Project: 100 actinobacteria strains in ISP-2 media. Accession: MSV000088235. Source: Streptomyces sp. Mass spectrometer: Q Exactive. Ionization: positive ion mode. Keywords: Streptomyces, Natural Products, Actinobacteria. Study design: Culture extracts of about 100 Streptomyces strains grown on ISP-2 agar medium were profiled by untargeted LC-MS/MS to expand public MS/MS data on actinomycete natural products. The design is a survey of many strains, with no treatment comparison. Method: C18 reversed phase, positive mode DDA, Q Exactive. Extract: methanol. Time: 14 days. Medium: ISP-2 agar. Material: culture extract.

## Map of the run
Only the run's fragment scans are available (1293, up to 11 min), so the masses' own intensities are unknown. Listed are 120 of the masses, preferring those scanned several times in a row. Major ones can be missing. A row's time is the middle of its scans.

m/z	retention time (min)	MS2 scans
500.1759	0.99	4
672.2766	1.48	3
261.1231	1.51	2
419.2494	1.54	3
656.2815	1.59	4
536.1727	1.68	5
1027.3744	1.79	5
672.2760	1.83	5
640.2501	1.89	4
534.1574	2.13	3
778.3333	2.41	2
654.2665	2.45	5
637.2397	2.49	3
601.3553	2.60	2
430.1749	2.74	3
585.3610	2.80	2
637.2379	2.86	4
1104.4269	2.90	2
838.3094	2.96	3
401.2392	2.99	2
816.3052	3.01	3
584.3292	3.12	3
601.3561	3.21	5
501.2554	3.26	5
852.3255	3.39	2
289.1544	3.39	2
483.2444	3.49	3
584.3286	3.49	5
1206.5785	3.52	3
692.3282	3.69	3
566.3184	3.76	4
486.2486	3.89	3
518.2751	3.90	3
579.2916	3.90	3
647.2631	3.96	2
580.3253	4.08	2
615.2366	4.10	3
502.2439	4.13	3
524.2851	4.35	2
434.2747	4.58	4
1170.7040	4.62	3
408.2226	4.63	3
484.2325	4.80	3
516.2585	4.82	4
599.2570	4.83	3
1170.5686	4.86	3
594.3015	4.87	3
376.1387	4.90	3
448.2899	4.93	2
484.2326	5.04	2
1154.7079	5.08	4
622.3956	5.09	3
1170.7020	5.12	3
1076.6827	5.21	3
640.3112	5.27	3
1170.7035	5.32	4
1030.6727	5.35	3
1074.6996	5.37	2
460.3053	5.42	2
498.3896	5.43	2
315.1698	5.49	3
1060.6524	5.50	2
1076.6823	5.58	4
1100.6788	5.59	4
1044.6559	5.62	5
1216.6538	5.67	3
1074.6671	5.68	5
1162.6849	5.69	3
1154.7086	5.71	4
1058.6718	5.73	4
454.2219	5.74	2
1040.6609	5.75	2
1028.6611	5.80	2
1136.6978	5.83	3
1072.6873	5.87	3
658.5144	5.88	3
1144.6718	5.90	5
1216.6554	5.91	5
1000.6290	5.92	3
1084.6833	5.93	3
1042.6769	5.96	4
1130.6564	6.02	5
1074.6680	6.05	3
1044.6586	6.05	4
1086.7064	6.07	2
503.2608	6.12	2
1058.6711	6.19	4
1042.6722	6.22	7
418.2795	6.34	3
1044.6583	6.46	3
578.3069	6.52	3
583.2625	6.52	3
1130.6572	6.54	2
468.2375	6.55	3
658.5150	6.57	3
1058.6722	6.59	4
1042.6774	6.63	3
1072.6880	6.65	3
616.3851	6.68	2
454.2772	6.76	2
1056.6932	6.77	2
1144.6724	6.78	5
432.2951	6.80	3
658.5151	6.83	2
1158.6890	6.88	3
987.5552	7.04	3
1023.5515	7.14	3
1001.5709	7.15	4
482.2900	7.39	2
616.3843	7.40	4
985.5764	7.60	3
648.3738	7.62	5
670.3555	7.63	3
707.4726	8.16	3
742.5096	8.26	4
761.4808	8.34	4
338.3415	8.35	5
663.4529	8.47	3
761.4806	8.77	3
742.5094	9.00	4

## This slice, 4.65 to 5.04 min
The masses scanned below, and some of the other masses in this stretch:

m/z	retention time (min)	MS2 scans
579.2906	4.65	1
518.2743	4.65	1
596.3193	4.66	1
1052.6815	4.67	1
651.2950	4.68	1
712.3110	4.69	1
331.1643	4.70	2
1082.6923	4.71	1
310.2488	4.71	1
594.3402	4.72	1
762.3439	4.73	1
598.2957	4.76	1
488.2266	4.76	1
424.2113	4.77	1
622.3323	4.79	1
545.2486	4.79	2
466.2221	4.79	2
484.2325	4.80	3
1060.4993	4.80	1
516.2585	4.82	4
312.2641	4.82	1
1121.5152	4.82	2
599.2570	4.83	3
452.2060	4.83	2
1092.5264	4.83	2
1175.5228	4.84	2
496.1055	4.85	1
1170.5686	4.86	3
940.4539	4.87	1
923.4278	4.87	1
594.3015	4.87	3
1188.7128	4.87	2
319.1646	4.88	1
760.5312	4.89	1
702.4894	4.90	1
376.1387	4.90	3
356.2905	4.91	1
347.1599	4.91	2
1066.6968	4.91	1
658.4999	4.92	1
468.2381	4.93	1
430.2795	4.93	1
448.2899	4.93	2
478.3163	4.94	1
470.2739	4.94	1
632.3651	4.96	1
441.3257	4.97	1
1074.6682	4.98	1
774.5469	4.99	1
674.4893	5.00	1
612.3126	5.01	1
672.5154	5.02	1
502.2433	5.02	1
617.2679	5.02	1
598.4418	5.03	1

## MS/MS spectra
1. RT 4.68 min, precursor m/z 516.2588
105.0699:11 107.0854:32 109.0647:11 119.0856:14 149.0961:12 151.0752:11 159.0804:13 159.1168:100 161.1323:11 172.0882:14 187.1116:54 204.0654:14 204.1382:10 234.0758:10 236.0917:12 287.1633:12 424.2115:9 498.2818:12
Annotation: Ion formula C28H38NO8+; adduct and structure open.
Peak formulas, by exact mass: 424.2115 C25H30NO5+; 287.1633 C18H23O3+; 236.0917 C12H14NO4+; 234.0758 C12H12NO4+; 204.1382 C13H18NO+; 204.0654 C11H10NO3+; 187.1116 C13H15O+; 172.0882 C12H12O+•; 161.1323 C12H17+; 159.1168 C12H15+; 159.0804 C11H11O+; 151.0752 C9H11O2+; 149.0961 C10H13O+; 119.0856 C9H11+; 109.0647 C7H9O+; 107.0854 C8H11+; 105.0699 C8H9+

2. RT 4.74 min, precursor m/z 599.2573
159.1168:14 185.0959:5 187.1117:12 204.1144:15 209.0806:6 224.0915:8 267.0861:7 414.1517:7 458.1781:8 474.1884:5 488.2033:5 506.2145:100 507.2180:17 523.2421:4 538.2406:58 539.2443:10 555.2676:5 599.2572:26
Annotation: Ion C29H40N2NaO10+, likely [M+Na]+ of C29H40N2O10; structure open.
Possible structures for C29H40N2O10 [M+Na]+ (probability): Geldanamycin B, COC1=C2CC(C)CC(OC)C(O)C(C)C=C(C)C(OC(N)=O)C(OC)C=CC=C(C)C(=O)NC(=C2O)C(=O)C1=O 8%; COC1=C2CC(C)CC(OC)C(O)C(C)(O)C=C(C)C(OC(N)=O)C(OC)C=CC=C(C)C(=O)NC(=CC1=O)C2=O 7%; something else 85%
Peak formulas, by exact mass: 599.2572 precursor; 555.2676 C28H40N2NaO8+; 538.2406 C28H37NNaO8+; 506.2145 C27H33NNaO7+; 458.1781 C22H29NNaO8+; 414.1517 C20H25NNaO7+; 267.0861 C13H15O6+; 224.0915 C11H14NO4+; 209.0806 C11H13O4+; 204.1144 C13H16O2+•; 187.1117 C13H15O+; 185.0959 C13H13O+; 159.1168 C12H15+

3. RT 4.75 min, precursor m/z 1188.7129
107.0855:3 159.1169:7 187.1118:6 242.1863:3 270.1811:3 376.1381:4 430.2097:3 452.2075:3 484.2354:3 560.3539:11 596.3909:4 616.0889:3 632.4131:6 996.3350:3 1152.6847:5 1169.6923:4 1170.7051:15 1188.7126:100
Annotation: Mass differences fit H2O to 1170.7051. Small ions: 159.1169 C12H15+, 107.0855 C8H11+.

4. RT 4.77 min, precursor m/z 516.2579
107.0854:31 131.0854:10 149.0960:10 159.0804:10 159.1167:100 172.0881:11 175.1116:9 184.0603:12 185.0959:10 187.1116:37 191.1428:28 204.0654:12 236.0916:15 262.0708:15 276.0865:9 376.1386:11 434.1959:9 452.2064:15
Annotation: Ion formula C28H38NO8+; adduct and structure open.
Peak formulas, by exact mass: 452.2064 C26H30NO6+; 434.1959 C26H28NO5+; 376.1386 C19H22NO7+; 276.0865 C14H14NO5+; 262.0708 C13H12NO5+; 236.0916 C12H14NO4+; 204.0654 C11H10NO3+; 191.1428 C13H19O+; 187.1116 C13H15O+; 185.0959 C13H13O+; 184.0603 C8H10NO4+; 175.1116 C12H15O+; 172.0881 C12H12O+•; 159.1167 C12H15+; 159.0804 C11H11O+; 149.0960 C10H13O+; 131.0854 C10H11+; 107.0854 C8H11+

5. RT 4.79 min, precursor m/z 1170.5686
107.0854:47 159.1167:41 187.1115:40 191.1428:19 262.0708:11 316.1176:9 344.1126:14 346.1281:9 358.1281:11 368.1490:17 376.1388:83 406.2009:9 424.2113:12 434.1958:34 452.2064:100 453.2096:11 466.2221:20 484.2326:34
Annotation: Ion C58H84N5O20+, likely [2M+NH4]+ of C29H40N2O10; structure open. This ion alone may not settle the call.
Peak formulas, by exact mass: 434.1958 C26H28NO5+; 424.2113 C25H30NO5+; 406.2009 C25H28NO4+; 376.1388 C19H22NO7+; 368.1490 C21H22NO5+; 358.1281 C19H20NO6+; 346.1281 C18H20NO6+; 344.1126 C18H18NO6+; 316.1176 C17H18NO5+; 262.0708 C13H12NO5+; 191.1428 C13H19O+; 187.1115 C13H15O+; 159.1167 C12H15+; 107.0854 C8H11+

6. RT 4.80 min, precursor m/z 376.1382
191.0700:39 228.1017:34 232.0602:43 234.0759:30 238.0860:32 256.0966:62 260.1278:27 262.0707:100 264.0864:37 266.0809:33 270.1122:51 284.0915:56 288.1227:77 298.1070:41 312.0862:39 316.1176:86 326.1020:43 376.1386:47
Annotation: Ion formula C19H22NO7+; adduct and structure open.
Peak formulas, by exact mass: 376.1386 precursor; 326.1020 C18H16NO5+; 316.1176 C17H18NO5+; 312.0862 C17H14NO5+; 298.1070 C17H16NO4+; 288.1227 C16H18NO4+; 284.0915 C16H14NO4+; 270.1122 C16H16NO3+; 266.0809 C16H12NO3+; 264.0864 C13H14NO5+; 262.0707 C13H12NO5+; 260.1278 C15H18NO3+; 256.0966 C15H14NO3+; 238.0860 C15H12NO2+; 234.0759 C12H12NO4+; 232.0602 C12H10NO4+; 228.1017 C14H14NO2+; 191.0700 C11H11O3+

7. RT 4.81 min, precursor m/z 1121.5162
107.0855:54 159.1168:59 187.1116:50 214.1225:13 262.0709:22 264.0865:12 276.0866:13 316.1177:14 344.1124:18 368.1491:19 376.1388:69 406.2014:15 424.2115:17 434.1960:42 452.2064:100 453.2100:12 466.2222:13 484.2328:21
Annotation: Small ions: 159.1168 C12H15+, 107.0855 C8H11+.

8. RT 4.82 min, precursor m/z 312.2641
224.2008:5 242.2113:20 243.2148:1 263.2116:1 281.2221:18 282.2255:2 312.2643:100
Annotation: Best ion formula, uncertain: C17H34N3O2+.
Peak formulas, by exact mass: 312.2643 precursor; 281.2221 C16H29N2O2+; 263.2116 C16H27N2O+; 242.2113 C14H28NO2+; 224.2008 C14H26NO+

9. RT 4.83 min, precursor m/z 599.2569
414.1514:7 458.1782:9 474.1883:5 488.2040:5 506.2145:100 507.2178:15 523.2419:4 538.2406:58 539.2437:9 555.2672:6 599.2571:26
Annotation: Ion C29H40N2NaO10+, likely [M+Na]+ of C29H40N2O10; structure open.
Possible structures for C29H40N2O10 [M+Na]+ (probability): Geldanamycin B, COC1=C2CC(C)CC(OC)C(O)C(C)C=C(C)C(OC(N)=O)C(OC)C=CC=C(C)C(=O)NC(=C2O)C(=O)C1=O 8%; COC1=C2CC(C)CC(OC)C(O)C(C)(O)C=C(C)C(OC(N)=O)C(OC)C=CC=C(C)C(=O)NC(=CC1=O)C2=O 7%; something else 85%
Peak formulas, by exact mass: 599.2571 precursor; 555.2672 C28H40N2NaO8+; 538.2406 C28H37NNaO8+; 506.2145 C27H33NNaO7+; 458.1782 C22H29NNaO8+; 414.1514 C20H25NNaO7+

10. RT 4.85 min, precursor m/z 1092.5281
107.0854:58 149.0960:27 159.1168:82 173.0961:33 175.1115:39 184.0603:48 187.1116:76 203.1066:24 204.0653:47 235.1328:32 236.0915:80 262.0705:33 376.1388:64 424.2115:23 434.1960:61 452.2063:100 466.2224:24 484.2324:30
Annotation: Small ions: 159.1168 C12H15+, 149.0960 C10H13O+, 107.0854 C8H11+.

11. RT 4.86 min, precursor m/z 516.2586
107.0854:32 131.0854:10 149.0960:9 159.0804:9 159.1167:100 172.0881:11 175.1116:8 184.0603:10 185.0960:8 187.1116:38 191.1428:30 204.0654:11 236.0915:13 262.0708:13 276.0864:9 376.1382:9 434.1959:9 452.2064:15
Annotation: Ion formula C28H38NO8+; adduct and structure open.
Peak formulas, by exact mass: 452.2064 C26H30NO6+; 434.1959 C26H28NO5+; 376.1382 C19H22NO7+; 276.0864 C14H14NO5+; 262.0708 C13H12NO5+; 236.0915 C12H14NO4+; 204.0654 C11H10NO3+; 191.1428 C13H19O+; 187.1116 C13H15O+; 185.0960 C13H13O+; 184.0603 C8H10NO4+; 175.1116 C12H15O+; 172.0881 C12H12O+•; 159.1167 C12H15+; 159.0804 C11H11O+; 149.0960 C10H13O+; 131.0854 C10H11+; 107.0854 C8H11+

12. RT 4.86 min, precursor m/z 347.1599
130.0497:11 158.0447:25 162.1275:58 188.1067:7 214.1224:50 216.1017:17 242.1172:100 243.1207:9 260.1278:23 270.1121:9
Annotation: Ion C18H23N2O5+, likely [M+H]+ of C18H22N2O5; structure open.
Peak formulas, by exact mass: 270.1121 C16H16NO3+; 260.1278 C15H18NO3+; 242.1172 C15H16NO2+; 216.1017 C13H14NO2+; 214.1224 C14H16NO+; 188.1067 C12H14NO+; 162.1275 C11H16N+; 158.0447 C6H8NO4+; 130.0497 C5H8NO3+

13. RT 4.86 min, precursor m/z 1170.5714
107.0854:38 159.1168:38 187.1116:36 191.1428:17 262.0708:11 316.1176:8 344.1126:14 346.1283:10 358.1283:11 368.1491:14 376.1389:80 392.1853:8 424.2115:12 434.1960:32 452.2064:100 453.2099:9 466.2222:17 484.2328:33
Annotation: Ion C58H84N5O20+, likely [2M+NH4]+ of C29H40N2O10; structure open. This ion alone may not settle the call.
Peak formulas, by exact mass: 424.2115 C25H30NO5+; 392.1853 C24H26NO4+; 376.1389 C19H22NO7+; 358.1283 C19H20NO6+; 346.1283 C18H20NO6+; 344.1126 C18H18NO6+; 316.1176 C17H18NO5+; 262.0708 C13H12NO5+; 191.1428 C13H19O+; 187.1116 C13H15O+; 159.1168 C12H15+; 107.0854 C8H11+

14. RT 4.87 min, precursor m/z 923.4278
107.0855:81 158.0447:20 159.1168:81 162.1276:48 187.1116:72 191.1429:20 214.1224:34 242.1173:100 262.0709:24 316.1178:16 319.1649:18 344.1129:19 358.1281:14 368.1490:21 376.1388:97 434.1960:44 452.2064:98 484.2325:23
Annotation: Small ions: 162.1276 C11H16N+, 159.1168 C12H15+, 158.0447 C6H8NO4+, 107.0855 C8H11+.

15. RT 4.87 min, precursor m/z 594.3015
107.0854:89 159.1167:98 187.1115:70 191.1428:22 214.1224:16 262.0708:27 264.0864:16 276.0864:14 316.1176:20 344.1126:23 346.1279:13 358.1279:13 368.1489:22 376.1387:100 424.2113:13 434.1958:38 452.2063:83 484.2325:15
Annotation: Appears at about the same time as scan 2, and together they fit one molecule, C29H40N2O10, as [M+Na]+ there and [M+NH4]+ here. That would make the ion C29H44N3O10+.
Peak formulas, by exact mass: 484.2325 C27H34NO7+; 452.2063 C26H30NO6+; 434.1958 C26H28NO5+; 376.1387 C19H22NO7+; 358.1279 C19H20NO6+; 346.1279 C18H20NO6+; 344.1126 C18H18NO6+; 316.1176 C17H18NO5+; 276.0864 C14H14NO5+; 264.0864 C13H14NO5+; 262.0708 C13H12NO5+; 214.1224 C14H16NO+; 191.1428 C13H19O+; 187.1115 C13H15O+; 159.1167 C12H15+; 107.0854 C8H11+

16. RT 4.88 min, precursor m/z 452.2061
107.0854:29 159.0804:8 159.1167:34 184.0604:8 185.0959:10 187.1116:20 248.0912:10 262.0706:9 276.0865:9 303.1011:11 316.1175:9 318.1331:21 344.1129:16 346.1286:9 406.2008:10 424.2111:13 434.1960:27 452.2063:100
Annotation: Ion formula C26H30NO6+; adduct and structure open.
Peak formulas, by exact mass: 452.2063 precursor; 434.1960 C26H28NO5+; 424.2111 C25H30NO5+; 406.2008 C25H28NO4+; 346.1286 C18H20NO6+; 344.1129 C18H18NO6+; 318.1331 C17H20NO5+; 316.1175 C17H18NO5+; 303.1011 C20H15O3+; 276.0865 C14H14NO5+; 262.0706 C13H12NO5+; 248.0912 C13H14NO4+; 187.1116 C13H15O+; 185.0959 C13H13O+; 184.0604 C8H10NO4+; 159.1167 C12H15+; 159.0804 C11H11O+; 107.0854 C8H11+

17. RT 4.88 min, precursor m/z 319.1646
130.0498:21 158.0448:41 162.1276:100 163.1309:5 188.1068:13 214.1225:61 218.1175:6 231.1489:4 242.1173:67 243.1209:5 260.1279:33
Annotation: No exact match. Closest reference: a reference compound, CC(=O)NC(CC(=O)c1ccccc1N)C(=O)O ([M+H]+ 251.1026), shifted by +68.0626 (+C5H8). 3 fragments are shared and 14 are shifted. Ion C17H23N2O4+, neutral C17H22N2O4. The link is tentative.
Peak formulas, by exact mass: 260.1279 C15H18NO3+; 242.1173 C15H16NO2+; 231.1489 C14H19N2O+; 218.1175 C13H16NO2+; 214.1225 C14H16NO+; 188.1068 C12H14NO+; 162.1276 C11H16N+; 158.0448 C6H8NO4+; 130.0498 C5H8NO3+

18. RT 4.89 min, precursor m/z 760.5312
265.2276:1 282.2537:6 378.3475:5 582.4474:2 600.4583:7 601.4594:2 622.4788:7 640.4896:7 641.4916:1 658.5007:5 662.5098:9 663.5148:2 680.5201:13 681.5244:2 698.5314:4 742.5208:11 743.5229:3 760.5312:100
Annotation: Mass differences fit H2O to 742.5208.

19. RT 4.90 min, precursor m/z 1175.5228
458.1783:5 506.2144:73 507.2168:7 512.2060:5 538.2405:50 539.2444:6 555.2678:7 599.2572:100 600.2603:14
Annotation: Appears at about the same time as scan 2, and together they fit one molecule, C29H40N2O10, as [M+Na]+ there and [2M+Na]+ here. The ion is then C58H80N4NaO20+.

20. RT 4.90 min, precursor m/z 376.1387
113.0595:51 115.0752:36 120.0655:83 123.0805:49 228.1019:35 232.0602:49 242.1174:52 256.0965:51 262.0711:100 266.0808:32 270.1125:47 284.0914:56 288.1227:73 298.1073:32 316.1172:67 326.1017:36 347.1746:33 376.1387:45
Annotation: Ion formula C19H22NO7+; adduct and structure open.
Peak formulas, by exact mass: 376.1387 precursor; 326.1017 C18H16NO5+; 316.1172 C17H18NO5+; 298.1073 C17H16NO4+; 288.1227 C16H18NO4+; 284.0914 C16H14NO4+; 270.1125 C16H16NO3+; 266.0808 C16H12NO3+; 262.0711 C13H12NO5+; 256.0965 C15H14NO3+; 242.1174 C15H16NO2+; 232.0602 C12H10NO4+; 228.1019 C14H14NO2+; 123.0805 C8H11O+; 120.0655 C4H10NO3+; 115.0752 C6H11O2+; 113.0595 C6H9O2+

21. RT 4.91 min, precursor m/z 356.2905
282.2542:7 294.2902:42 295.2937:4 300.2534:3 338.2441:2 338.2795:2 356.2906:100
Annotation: Ion C19H38N3O3+, likely [M+H]+ of C19H37N3O3; structure open.
Peak formulas, by exact mass: 356.2906 precursor; 338.2795 C19H36N3O2+; 300.2534 C17H34NO3+; 294.2902 C18H36N3+; 282.2542 C16H32N3O+

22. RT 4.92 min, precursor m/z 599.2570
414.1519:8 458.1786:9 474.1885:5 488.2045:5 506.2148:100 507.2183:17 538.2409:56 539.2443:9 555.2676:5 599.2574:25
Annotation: Ion C29H40N2NaO10+, likely [M+Na]+ of C29H40N2O10; structure open.
Possible structures for C29H40N2O10 [M+Na]+ (probability): Geldanamycin B, COC1=C2CC(C)CC(OC)C(O)C(C)C=C(C)C(OC(N)=O)C(OC)C=CC=C(C)C(=O)NC(=C2O)C(=O)C1=O 8%; COC1=C2CC(C)CC(OC)C(O)C(C)(O)C=C(C)C(OC(N)=O)C(OC)C=CC=C(C)C(=O)NC(=CC1=O)C2=O 7%; something else 85%
Peak formulas, by exact mass: 599.2574 precursor; 555.2676 C28H40N2NaO8+; 538.2409 C28H37NNaO8+; 506.2148 C27H33NNaO7+; 458.1786 C22H29NNaO8+; 414.1519 C20H25NNaO7+

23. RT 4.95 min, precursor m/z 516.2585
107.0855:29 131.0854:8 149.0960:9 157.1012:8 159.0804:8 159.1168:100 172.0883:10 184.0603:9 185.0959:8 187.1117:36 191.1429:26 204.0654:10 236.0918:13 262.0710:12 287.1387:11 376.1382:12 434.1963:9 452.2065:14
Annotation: Ion formula C28H38NO8+; adduct and structure open.
Peak formulas, by exact mass: 452.2065 C26H30NO6+; 434.1963 C26H28NO5+; 376.1382 C19H22NO7+; 262.0710 C13H12NO5+; 236.0918 C12H14NO4+; 204.0654 C11H10NO3+; 191.1429 C13H19O+; 187.1117 C13H15O+; 185.0959 C13H13O+; 184.0603 C8H10NO4+; 159.1168 C12H15+; 159.0804 C11H11O+; 157.1012 C12H13+; 149.0960 C10H13O+; 131.0854 C10H11+; 107.0855 C8H11+

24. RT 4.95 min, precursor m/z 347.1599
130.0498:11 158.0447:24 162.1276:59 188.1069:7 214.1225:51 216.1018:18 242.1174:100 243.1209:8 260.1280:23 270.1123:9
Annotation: Ion C18H23N2O5+, likely [M+H]+ of C18H22N2O5; structure open.
Peak formulas, by exact mass: 270.1123 C16H16NO3+; 260.1280 C15H18NO3+; 242.1174 C15H16NO2+; 216.1018 C13H14NO2+; 214.1225 C14H16NO+; 188.1069 C12H14NO+; 162.1276 C11H16N+; 158.0447 C6H8NO4+; 130.0498 C5H8NO3+

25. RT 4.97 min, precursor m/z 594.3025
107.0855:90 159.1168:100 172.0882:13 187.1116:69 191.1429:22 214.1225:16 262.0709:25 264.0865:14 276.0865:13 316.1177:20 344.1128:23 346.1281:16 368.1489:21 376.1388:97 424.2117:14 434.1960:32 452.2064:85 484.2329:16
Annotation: This mass peaks at the same time as that of scan 2, and the two masses fit one molecule, C29H40N2O10, as [M+Na]+ there and [M+NH4]+ here. The ion is then C29H44N3O10+.
Peak formulas, by exact mass: 484.2329 C27H34NO7+; 452.2064 C26H30NO6+; 434.1960 C26H28NO5+; 376.1388 C19H22NO7+; 346.1281 C18H20NO6+; 344.1128 C18H18NO6+; 316.1177 C17H18NO5+; 276.0865 C14H14NO5+; 264.0865 C13H14NO5+; 262.0709 C13H12NO5+; 214.1225 C14H16NO+; 191.1429 C13H19O+; 187.1116 C13H15O+; 172.0882 C12H12O+•; 159.1168 C12H15+; 107.0855 C8H11+

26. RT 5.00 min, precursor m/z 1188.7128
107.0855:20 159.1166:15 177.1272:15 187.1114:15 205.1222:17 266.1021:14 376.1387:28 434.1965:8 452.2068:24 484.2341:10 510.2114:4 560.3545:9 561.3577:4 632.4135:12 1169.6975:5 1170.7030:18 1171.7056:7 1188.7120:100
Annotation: Mass differences fit H2O to 1170.7030. Small ions: 159.1166 C12H15+, 107.0855 C8H11+.

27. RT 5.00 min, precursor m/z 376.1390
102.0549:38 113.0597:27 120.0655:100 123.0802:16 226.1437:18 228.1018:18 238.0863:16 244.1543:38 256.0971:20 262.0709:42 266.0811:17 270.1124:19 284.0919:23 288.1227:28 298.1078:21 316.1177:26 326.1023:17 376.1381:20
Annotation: Ion formula C19H22NO7+; adduct and structure open.
Peak formulas, by exact mass: 376.1381 precursor; 326.1023 C18H16NO5+; 316.1177 C17H18NO5+; 298.1078 C17H16NO4+; 288.1227 C16H18NO4+; 284.0919 C16H14NO4+; 270.1124 C16H16NO3+; 266.0811 C16H12NO3+; 262.0709 C13H12NO5+; 256.0971 C15H14NO3+; 238.0863 C15H12NO2+; 228.1018 C14H14NO2+; 123.0802 C8H11O+; 120.0655 C4H10NO3+; 113.0597 C6H9O2+; 102.0549 C4H8NO2+

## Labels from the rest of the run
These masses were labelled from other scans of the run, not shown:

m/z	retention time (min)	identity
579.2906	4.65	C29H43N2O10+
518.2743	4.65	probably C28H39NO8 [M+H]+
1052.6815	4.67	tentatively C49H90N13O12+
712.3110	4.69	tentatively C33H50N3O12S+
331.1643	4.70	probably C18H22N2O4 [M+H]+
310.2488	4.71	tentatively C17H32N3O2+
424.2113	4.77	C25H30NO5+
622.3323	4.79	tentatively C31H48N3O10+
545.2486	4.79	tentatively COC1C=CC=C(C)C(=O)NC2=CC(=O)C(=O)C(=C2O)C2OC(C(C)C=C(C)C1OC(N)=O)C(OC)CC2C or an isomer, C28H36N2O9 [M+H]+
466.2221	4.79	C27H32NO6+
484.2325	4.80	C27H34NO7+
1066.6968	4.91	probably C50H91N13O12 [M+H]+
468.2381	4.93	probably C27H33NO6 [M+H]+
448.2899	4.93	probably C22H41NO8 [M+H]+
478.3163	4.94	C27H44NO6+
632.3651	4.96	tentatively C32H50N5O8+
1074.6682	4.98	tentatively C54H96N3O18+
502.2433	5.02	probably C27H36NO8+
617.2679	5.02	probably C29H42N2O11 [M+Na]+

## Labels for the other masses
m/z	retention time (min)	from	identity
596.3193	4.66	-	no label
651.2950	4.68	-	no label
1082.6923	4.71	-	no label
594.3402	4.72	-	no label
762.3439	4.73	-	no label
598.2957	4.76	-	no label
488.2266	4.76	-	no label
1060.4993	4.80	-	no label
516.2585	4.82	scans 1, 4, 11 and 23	C28H38NO8+
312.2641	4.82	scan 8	tentatively C17H34N3O2+
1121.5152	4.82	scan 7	no label
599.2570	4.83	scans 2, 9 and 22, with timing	probably [M+Na]+ of the molecule that gives 594.3015 (C29H40N2O10)
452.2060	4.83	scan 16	C26H30NO6+
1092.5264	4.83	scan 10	no label
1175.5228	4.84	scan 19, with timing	probably [2M+Na]+ of the molecule that gives 594.3015 (C29H40N2O10)
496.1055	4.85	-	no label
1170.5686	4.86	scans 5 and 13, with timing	probably [2M+NH4]+ of the molecule that gives 594.3015 (C29H40N2O10)
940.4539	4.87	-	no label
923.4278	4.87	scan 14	no label
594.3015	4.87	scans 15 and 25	probably C29H40N2O10 [M+NH4]+
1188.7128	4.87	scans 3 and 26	no label
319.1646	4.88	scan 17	probably C17H22N2O4 [M+H]+
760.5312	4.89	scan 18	no label
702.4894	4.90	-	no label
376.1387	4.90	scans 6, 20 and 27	C19H22NO7+
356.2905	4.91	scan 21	probably C19H37N3O3 [M+H]+
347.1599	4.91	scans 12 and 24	probably C18H22N2O5 [M+H]+
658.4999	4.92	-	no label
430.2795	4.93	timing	probably [M+H-H2O]+ of the molecule that gives 448.2899 (C22H41NO8)
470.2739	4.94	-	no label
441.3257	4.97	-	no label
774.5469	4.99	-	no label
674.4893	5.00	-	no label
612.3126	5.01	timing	probably [M+NH4]+ of the molecule that gives 617.2679 (C29H42N2O11)
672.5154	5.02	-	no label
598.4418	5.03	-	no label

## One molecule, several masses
- At 4.87 min, 4 masses probably come from one molecule, C29H40N2O10: 594.3015 [M+NH4]+, 599.2570 [M+Na]+, 1175.5228 [2M+Na]+ and 1170.5686 [2M+NH4]+.
- At 4.93 min, 2 masses probably come from one molecule, C22H41NO8: 448.2899 [M+H]+ and 430.2795 [M+H-H2O]+.
- At 5.02 min, 2 masses probably come from one molecule, C29H42N2O11: 617.2679 [M+Na]+ and 612.3126 [M+NH4]+.